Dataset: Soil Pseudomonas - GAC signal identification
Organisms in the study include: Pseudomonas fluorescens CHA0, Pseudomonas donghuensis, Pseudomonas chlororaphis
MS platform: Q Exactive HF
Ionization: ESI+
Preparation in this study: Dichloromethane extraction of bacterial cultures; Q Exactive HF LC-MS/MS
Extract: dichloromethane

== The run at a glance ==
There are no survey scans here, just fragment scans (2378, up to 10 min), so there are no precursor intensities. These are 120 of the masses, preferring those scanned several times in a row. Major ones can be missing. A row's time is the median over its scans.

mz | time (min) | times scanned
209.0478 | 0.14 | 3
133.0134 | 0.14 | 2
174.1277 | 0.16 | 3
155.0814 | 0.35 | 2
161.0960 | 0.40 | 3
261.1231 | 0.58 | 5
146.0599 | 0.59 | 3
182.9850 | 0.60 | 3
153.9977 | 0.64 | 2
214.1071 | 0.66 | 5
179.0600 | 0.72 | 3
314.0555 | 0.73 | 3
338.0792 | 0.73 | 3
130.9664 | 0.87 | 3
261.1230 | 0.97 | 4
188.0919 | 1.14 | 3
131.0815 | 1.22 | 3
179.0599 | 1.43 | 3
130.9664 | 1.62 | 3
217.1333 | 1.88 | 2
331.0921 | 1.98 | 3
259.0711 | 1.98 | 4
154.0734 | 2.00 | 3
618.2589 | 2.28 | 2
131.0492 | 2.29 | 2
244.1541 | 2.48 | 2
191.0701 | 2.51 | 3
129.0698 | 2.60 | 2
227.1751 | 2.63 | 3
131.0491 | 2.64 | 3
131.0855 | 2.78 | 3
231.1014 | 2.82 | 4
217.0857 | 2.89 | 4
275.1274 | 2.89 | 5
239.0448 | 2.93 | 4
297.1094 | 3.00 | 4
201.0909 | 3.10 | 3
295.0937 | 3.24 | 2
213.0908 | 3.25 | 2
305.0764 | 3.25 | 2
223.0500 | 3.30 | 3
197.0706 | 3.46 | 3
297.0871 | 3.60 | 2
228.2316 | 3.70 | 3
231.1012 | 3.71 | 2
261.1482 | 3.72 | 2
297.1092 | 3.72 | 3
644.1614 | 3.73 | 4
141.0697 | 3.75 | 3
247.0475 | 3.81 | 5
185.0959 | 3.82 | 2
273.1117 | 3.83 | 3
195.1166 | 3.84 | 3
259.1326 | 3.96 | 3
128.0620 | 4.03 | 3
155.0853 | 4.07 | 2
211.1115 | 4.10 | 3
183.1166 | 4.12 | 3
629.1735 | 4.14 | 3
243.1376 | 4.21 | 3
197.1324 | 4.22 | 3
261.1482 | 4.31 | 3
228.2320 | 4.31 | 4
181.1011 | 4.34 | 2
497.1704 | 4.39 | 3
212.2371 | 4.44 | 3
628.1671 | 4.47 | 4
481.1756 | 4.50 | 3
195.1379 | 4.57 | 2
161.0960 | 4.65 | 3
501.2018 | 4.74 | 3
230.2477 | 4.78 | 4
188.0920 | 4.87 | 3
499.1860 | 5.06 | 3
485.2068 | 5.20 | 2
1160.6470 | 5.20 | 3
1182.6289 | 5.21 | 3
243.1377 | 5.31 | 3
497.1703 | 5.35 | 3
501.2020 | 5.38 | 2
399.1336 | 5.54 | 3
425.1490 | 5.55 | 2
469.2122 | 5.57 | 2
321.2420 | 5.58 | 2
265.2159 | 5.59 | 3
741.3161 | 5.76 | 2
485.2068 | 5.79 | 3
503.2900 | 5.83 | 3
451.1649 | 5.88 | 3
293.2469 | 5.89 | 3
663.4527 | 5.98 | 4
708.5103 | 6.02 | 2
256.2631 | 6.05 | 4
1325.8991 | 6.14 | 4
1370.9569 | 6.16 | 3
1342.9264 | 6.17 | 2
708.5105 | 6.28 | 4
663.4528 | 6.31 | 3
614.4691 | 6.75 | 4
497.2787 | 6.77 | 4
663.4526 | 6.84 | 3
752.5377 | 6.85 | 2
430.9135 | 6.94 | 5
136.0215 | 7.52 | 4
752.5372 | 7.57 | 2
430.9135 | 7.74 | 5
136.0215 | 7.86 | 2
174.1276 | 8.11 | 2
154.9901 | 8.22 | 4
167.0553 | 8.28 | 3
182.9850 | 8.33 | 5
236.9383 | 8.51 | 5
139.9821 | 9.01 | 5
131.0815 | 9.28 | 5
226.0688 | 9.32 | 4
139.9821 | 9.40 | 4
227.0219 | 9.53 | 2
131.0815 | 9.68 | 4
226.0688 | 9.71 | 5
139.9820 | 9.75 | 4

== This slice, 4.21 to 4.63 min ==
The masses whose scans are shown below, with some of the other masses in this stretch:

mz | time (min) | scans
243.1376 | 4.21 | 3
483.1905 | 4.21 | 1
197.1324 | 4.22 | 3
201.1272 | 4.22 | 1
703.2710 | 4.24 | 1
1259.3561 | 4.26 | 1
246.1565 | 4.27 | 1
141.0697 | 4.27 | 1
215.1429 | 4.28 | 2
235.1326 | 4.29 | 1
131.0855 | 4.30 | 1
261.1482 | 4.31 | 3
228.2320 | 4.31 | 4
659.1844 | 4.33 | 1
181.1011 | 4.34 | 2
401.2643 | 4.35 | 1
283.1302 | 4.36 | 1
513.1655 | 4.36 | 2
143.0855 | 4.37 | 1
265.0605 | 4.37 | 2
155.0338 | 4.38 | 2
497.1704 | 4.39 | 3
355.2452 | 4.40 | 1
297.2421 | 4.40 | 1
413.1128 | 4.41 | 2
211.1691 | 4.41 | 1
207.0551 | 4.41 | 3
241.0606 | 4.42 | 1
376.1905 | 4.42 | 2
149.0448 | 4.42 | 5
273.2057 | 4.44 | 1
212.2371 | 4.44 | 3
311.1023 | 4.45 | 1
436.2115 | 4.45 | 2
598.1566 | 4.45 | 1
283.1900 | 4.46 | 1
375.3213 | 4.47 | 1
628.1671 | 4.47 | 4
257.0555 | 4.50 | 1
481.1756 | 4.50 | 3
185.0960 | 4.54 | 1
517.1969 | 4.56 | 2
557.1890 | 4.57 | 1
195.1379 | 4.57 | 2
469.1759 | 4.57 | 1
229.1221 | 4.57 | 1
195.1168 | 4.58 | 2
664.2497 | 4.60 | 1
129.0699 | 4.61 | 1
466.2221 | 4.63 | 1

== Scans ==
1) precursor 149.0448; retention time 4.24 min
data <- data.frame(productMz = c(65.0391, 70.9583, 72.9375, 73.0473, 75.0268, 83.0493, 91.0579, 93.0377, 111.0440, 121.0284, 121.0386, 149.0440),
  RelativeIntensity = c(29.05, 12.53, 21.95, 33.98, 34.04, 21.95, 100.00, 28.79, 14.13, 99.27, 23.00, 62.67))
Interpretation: By mass alone: 111.0440 C6H7O2+, 83.0493 C5H7O+. No confident formula. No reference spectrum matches.

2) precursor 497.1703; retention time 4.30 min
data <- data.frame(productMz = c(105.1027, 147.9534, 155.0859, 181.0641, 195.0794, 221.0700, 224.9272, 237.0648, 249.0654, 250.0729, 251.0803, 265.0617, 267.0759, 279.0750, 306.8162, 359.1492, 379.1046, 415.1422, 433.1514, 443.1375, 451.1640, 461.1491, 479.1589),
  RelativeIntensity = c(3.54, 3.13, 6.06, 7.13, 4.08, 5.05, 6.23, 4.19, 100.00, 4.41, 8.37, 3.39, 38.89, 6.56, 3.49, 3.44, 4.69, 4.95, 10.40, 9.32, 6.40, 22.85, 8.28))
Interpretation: Ion formula probably C29H25N2O6+.
Assigned peaks:
461.1491: C29H21N2O4+
433.1514: C25H23NO6+•
267.0759: C15H11N2O3+
249.0654: C15H9N2O2+
181.0641: C13H9O+
155.0859: C12H11+

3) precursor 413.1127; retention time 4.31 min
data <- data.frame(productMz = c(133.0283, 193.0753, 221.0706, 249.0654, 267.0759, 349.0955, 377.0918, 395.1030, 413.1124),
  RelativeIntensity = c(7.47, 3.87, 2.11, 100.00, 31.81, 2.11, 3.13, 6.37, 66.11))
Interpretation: C24H17N2O5+; most likely C24H16N2O5 as [M+H]+. No structure assigned.
Assigned peaks:
413.1124: C24H17N2O5+ precursor
395.1030: C24H15N2O4+
267.0759: C15H11N2O3+
249.0654: C15H9N2O2+
133.0283: C8H5O2+

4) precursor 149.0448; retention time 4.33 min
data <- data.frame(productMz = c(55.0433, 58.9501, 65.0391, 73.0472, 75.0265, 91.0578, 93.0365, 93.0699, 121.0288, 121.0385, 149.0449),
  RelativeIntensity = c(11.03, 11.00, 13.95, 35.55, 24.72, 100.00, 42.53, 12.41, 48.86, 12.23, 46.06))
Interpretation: No confident formula. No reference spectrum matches.

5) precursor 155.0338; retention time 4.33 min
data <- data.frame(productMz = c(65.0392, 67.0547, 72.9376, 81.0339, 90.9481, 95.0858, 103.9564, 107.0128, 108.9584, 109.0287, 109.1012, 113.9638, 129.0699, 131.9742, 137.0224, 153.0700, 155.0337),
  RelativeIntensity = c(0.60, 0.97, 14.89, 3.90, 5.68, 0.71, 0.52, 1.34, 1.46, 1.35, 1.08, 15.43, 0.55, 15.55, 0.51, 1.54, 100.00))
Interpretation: C7H7O4+; most likely C7H6O4 as [M+H]+. No structure assigned.

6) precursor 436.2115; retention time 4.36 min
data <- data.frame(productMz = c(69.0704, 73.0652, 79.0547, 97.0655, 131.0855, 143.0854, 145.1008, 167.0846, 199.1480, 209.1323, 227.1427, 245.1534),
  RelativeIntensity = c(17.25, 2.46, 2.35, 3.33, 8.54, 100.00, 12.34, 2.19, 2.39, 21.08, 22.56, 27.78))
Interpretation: Ion formula probably C26H30NO5+.
Assigned peaks:
245.1534: C16H21O2+
227.1427: C16H19O+
209.1323: C16H17+
145.1008: C11H13+
143.0854: C11H11+
131.0855: C10H11+
69.0704: C5H9+

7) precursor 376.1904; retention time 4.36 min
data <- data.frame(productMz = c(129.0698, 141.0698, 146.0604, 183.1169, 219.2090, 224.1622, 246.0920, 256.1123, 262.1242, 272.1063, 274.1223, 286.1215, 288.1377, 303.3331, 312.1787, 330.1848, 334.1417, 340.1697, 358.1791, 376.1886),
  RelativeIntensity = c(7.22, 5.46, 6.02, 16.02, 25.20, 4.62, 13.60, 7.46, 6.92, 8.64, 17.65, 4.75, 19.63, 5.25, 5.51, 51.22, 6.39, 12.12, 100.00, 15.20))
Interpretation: C24H26NO3+; most likely C24H25NO3 as [M+H]+. No structure assigned.
Assigned peaks:
376.1886: C24H26NO3+ precursor
340.1697: C24H22NO+
330.1848: C23H24NO+
288.1377: C20H18NO+
274.1223: C19H16NO+
272.1063: C19H14NO+
256.1123: C19H14N+
246.0920: C17H12NO+
183.1169: C14H15+
146.0604: C9H8NO+
141.0698: C11H9+
129.0698: C10H9+

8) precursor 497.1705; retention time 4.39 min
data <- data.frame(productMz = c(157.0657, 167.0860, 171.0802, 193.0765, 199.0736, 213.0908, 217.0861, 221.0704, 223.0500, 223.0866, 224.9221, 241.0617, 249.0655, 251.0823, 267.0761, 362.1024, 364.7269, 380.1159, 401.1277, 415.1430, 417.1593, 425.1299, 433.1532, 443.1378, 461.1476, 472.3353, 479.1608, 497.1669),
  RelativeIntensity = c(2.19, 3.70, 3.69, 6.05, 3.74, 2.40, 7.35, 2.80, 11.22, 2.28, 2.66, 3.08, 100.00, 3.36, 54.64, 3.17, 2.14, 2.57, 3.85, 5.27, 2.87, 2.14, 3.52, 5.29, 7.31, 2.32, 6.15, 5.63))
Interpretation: Ion formula probably C29H25N2O6+.
Assigned peaks:
497.1669: C29H25N2O6+ precursor
479.1608: C29H23N2O5+
267.0761: C15H11N2O3+
249.0655: C15H9N2O2+
223.0500: C13H7N2O2+
217.0861: C13H13O3+
193.0765: C13H9N2+

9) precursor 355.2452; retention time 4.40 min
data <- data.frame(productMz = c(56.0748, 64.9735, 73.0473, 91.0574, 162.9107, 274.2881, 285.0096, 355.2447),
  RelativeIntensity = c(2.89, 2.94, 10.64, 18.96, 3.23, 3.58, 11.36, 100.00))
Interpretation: Likely siloxane background ion.

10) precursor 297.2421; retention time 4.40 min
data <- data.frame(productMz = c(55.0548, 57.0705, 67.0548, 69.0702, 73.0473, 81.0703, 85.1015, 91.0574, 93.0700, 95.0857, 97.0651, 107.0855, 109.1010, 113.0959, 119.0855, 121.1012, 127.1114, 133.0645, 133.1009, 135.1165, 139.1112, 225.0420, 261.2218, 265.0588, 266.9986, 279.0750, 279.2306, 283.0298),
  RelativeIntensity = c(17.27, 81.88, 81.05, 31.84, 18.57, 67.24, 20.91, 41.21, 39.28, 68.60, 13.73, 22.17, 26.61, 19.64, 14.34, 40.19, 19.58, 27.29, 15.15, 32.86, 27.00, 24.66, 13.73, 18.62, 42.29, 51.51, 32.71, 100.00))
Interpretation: The ion is C18H33O3+.
Assigned peaks:
261.2218: C18H29O+
139.1112: C9H15O+
135.1165: C10H15+
133.1009: C10H13+
133.0645: C9H9O+
127.1114: C8H15O+
121.1012: C9H13+
119.0855: C9H11+
113.0959: C7H13O+
109.1010: C8H13+
107.0855: C8H11+
97.0651: C6H9O+
95.0857: C7H11+
93.0700: C7H9+
85.1015: C6H13+
81.0703: C6H9+
69.0702: C5H9+
67.0548: C5H7+
57.0705: C4H9+
55.0548: C4H7+

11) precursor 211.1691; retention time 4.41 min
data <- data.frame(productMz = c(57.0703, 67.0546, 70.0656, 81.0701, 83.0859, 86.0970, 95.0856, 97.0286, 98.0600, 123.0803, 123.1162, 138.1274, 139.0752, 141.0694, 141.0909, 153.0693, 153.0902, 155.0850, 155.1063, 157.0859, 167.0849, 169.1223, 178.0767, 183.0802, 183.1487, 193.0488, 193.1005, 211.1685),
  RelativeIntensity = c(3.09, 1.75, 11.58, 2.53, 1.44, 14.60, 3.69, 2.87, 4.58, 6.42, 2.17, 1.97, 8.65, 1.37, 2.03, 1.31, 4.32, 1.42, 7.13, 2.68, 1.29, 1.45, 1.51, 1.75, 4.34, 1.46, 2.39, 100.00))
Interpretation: Neutral losses: C4H8 to 155.1063. By mass alone: 169.1223 C10H17O2+, 141.0909 C8H13O2+, 123.0803 C8H11O+, 97.0286 C5H5O2+, 95.0856 C7H11+, 83.0859 C6H11+, 81.0701 C6H9+, 67.0546 C5H7+, 57.0703 C4H9+. No confident formula. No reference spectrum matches.

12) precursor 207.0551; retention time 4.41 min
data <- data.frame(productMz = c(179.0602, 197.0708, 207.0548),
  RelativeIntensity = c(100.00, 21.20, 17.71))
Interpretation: C13H8N2O2, seen as [M+H-H2O]+; assigned to phenazine-1-carboxylic acid, O=C(O)c1cccc2nc3ccccc3nc12.
Assigned peaks:
207.0548: C13H7N2O+ precursor
179.0602: C12H7N2+
Chance of each structure for C13H8N2O2 [M+H-H2O]+:
phenazine-1-carboxylic acid, O=C(O)c1cccc2nc3ccccc3nc12, p=96%
something else, p=4%

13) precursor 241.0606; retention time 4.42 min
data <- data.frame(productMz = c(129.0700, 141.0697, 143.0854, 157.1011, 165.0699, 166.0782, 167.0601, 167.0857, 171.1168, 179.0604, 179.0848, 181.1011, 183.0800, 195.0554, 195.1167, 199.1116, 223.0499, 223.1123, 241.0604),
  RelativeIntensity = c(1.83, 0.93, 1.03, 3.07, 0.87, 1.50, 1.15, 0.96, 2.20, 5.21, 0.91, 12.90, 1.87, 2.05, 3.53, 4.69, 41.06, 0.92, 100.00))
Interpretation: C13H9N2O3+; most likely C13H8N2O3 as [M+H]+. No structure assigned.
Assigned peaks:
241.0604: C13H9N2O3+ precursor
223.0499: C13H7N2O2+
195.0554: C12H7N2O+
179.0604: C12H7N2+
129.0700: C10H9+
Chance of each structure for C13H8N2O3 [M+H]+:
2-Hydroxyphenanzine-1-Carboxylic acid, O=C(O)c1c2[nH]c3ccccc3nc-2ccc1=O, p=9%
6-hydroxyphenazine-1-carboxylic acid, O=C(O)c1cccc2nc3c(O)cccc3nc12, p=9%
1,4-DPCA, O=C(O)c1c[nH]c2c(ccc3cccnc32)c1=O, p=7%
something else, p=75%

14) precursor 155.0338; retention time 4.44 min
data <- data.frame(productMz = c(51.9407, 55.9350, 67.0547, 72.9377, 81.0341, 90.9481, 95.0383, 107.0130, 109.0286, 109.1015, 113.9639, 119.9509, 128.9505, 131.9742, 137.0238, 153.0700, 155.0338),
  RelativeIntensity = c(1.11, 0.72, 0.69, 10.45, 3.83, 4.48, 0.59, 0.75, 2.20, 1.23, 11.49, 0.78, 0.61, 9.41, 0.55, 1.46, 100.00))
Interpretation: C7H7O4+; most likely C7H6O4 as [M+H]+. No structure assigned.

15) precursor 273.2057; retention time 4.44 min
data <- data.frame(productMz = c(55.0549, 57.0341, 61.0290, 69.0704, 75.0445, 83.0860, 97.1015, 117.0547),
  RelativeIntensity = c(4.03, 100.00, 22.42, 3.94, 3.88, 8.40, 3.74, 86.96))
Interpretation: C15H29O4+; most likely C15H28O4 as [M+H]+. No structure assigned.
Assigned peaks:
117.0547: C5H9O3+
83.0860: C6H11+
61.0290: C2H5O2+
57.0341: C3H5O+
55.0549: C4H7+
Chance of each structure for C15H28O4 [M+H]+:
(2-nonyl-1,3-dioxolan-4-yl)methyl acetate, CCCCCCCCCC1OCC(COC(C)=O)O1, p=43%
something else, p=57%

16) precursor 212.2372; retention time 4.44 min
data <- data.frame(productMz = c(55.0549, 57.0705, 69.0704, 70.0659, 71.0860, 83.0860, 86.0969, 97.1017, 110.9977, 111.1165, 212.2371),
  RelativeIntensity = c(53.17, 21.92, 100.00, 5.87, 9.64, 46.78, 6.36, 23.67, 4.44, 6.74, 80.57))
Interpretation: The ion is C14H30N+.
Assigned peaks:
212.2371: C14H30N+ precursor
111.1165: C8H15+
97.1017: C7H13+
86.0969: C5H12N+
83.0860: C6H11+
71.0860: C5H11+
70.0659: C4H8N+
69.0704: C5H9+
57.0705: C4H9+
55.0549: C4H7+

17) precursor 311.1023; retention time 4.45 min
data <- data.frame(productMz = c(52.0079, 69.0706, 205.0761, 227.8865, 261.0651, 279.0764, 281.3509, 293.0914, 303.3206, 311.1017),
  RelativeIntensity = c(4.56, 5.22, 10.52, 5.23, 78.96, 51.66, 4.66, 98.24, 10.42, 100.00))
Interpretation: C17H15N2O4+; most likely C17H14N2O4 as [M+H]+. No structure assigned.
Assigned peaks:
311.1017: C17H15N2O4+ precursor
293.0914: C17H13N2O3+
279.0764: C16H11N2O3+
205.0761: C14H9N2+
69.0706: C5H9+
Chance of each structure for C17H14N2O4 [M+H]+:
COC(=O)C(C)c1cccc2nc3c(C(=O)O)cccc3nc12 (in silico), p=14%
COc1cc(C=Cc2nc3c(C(=O)O)cccc3[nH]2)ccc1O, p=10%
something else, p=76%

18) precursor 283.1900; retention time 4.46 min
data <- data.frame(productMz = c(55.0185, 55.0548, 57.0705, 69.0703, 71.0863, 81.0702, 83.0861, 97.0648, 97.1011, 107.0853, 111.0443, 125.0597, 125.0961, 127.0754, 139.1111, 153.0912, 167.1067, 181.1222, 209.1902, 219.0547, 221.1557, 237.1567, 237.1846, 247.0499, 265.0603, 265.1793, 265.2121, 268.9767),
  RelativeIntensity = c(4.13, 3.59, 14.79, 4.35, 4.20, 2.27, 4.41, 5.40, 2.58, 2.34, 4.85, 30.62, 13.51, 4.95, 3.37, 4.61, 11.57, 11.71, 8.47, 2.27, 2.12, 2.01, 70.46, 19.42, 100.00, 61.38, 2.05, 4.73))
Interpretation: The ion is C16H27O4+.
Assigned peaks:
265.1793: C16H25O3+
237.1846: C15H25O2+
209.1902: C14H25O+
181.1222: C11H17O2+
167.1067: C10H15O2+
153.0912: C9H13O2+
127.0754: C7H11O2+
125.0961: C8H13O+
125.0597: C7H9O2+
111.0443: C6H7O2+
97.0648: C6H9O+
83.0861: C6H11+
71.0863: C5H11+
69.0703: C5H9+
57.0705: C4H9+
55.0185: C3H3O+

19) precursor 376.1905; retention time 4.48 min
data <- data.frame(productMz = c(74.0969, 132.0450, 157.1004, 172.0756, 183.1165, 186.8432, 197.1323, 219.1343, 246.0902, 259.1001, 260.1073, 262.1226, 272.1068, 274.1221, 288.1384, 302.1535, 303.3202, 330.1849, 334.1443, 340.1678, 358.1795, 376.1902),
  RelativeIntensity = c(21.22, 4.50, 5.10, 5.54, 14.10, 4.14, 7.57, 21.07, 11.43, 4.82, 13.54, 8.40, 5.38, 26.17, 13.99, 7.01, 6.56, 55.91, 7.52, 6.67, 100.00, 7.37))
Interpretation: C24H26NO3+; most likely C24H25NO3 as [M+H]+. No structure assigned.
Assigned peaks:
376.1902: C24H26NO3+ precursor
358.1795: C24H24NO2+
334.1443: C21H20NO3+
330.1849: C23H24NO+
302.1535: C21H20NO+
288.1384: C20H18NO+
274.1221: C19H16NO+
272.1068: C19H14NO+
262.1226: C18H16NO+
260.1073: C18H14NO+
197.1323: C15H17+
183.1165: C14H15+
172.0756: C11H10NO+
157.1004: C12H13+
132.0450: C8H6NO+
74.0969: C4H12N+

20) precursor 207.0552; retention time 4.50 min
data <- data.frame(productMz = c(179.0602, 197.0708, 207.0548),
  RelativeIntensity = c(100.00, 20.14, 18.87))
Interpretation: C13H8N2O2, seen as [M+H-H2O]+; assigned to phenazine-1-carboxylic acid, O=C(O)c1cccc2nc3ccccc3nc12.
Assigned peaks:
207.0548: C13H7N2O+ precursor
179.0602: C12H7N2+
Chance of each structure for C13H8N2O2 [M+H-H2O]+:
phenazine-1-carboxylic acid, O=C(O)c1cccc2nc3ccccc3nc12, p=96%
something else, p=4%

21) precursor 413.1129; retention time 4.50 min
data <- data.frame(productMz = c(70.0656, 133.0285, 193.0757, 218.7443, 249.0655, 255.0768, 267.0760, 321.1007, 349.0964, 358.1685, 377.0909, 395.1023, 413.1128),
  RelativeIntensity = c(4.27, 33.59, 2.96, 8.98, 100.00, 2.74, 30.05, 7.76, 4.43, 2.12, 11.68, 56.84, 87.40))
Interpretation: The ion is C24H17N2O5+.
Assigned peaks:
413.1128: C24H17N2O5+ precursor
395.1023: C24H15N2O4+
267.0760: C15H11N2O3+
249.0655: C15H9N2O2+
133.0285: C8H5O2+

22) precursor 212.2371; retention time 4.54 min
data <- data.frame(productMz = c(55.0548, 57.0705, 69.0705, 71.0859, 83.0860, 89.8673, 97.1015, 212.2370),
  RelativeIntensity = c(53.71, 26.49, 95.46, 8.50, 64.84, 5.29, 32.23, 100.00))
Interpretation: The ion is C14H30N+.
Assigned peaks:
212.2370: C14H30N+ precursor
97.1015: C7H13+
83.0860: C6H11+
71.0859: C5H11+
69.0705: C5H9+
57.0705: C4H9+
55.0548: C4H7+

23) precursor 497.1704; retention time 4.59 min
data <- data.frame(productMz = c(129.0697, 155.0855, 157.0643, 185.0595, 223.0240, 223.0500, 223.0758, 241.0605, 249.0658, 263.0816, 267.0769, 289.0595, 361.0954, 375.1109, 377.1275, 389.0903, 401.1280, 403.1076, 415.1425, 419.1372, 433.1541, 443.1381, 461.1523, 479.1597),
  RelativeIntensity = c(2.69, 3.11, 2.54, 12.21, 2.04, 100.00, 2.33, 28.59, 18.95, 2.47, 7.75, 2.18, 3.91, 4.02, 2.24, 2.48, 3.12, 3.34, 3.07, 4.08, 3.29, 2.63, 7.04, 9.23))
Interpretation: Ion formula probably C29H25N2O6+.
Assigned peaks:
479.1597: C29H23N2O5+
267.0769: C15H11N2O3+
249.0658: C15H9N2O2+
241.0605: C13H9N2O3+
223.0500: C13H7N2O2+
185.0595: C12H9O2+

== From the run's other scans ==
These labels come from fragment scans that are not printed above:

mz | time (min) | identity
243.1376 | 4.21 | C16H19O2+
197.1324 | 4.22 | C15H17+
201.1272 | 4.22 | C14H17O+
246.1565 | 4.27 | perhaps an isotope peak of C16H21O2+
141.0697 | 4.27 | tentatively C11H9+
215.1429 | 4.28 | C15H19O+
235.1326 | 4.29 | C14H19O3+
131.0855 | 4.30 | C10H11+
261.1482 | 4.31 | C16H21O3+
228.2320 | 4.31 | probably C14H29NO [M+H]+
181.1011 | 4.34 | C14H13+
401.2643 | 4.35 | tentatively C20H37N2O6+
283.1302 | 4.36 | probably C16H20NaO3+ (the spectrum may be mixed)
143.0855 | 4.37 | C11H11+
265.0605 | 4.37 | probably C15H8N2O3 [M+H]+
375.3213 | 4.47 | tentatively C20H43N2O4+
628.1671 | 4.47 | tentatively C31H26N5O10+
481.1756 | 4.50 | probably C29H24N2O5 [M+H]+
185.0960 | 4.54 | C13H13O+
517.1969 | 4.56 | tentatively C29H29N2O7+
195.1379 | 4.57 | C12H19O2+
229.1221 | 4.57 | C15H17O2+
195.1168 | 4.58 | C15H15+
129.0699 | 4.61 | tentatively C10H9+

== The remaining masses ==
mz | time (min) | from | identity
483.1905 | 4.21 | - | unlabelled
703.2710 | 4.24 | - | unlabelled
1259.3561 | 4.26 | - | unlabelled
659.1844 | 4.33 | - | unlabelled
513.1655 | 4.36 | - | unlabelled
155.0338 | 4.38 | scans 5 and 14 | probably C7H6O4 [M+H]+
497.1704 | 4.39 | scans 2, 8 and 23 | tentatively C29H25N2O6+
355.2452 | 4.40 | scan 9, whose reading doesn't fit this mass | unlabelled
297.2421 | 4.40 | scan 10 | C18H33O3+
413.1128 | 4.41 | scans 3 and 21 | probably C24H16N2O5 [M+H]+
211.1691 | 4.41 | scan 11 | unlabelled
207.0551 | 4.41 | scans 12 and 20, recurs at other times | phenazine-1-carboxylic acid, C13H8N2O2 [M+H-H2O]+ (perhaps background, or a peak's tail)
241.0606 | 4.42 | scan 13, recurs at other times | probably C13H8N2O3 [M+H]+ (perhaps background, or a peak's tail)
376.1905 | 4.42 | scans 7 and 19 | probably C24H25NO3 [M+H]+
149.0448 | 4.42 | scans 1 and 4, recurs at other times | unlabelled (perhaps background, or a peak's tail)
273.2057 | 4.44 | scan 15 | probably C15H28O4 [M+H]+
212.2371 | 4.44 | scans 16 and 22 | C14H30N+
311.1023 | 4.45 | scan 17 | probably C17H14N2O4 [M+H]+
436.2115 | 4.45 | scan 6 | tentatively C26H30NO5+
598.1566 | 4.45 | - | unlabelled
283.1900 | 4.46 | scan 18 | C16H27O4+
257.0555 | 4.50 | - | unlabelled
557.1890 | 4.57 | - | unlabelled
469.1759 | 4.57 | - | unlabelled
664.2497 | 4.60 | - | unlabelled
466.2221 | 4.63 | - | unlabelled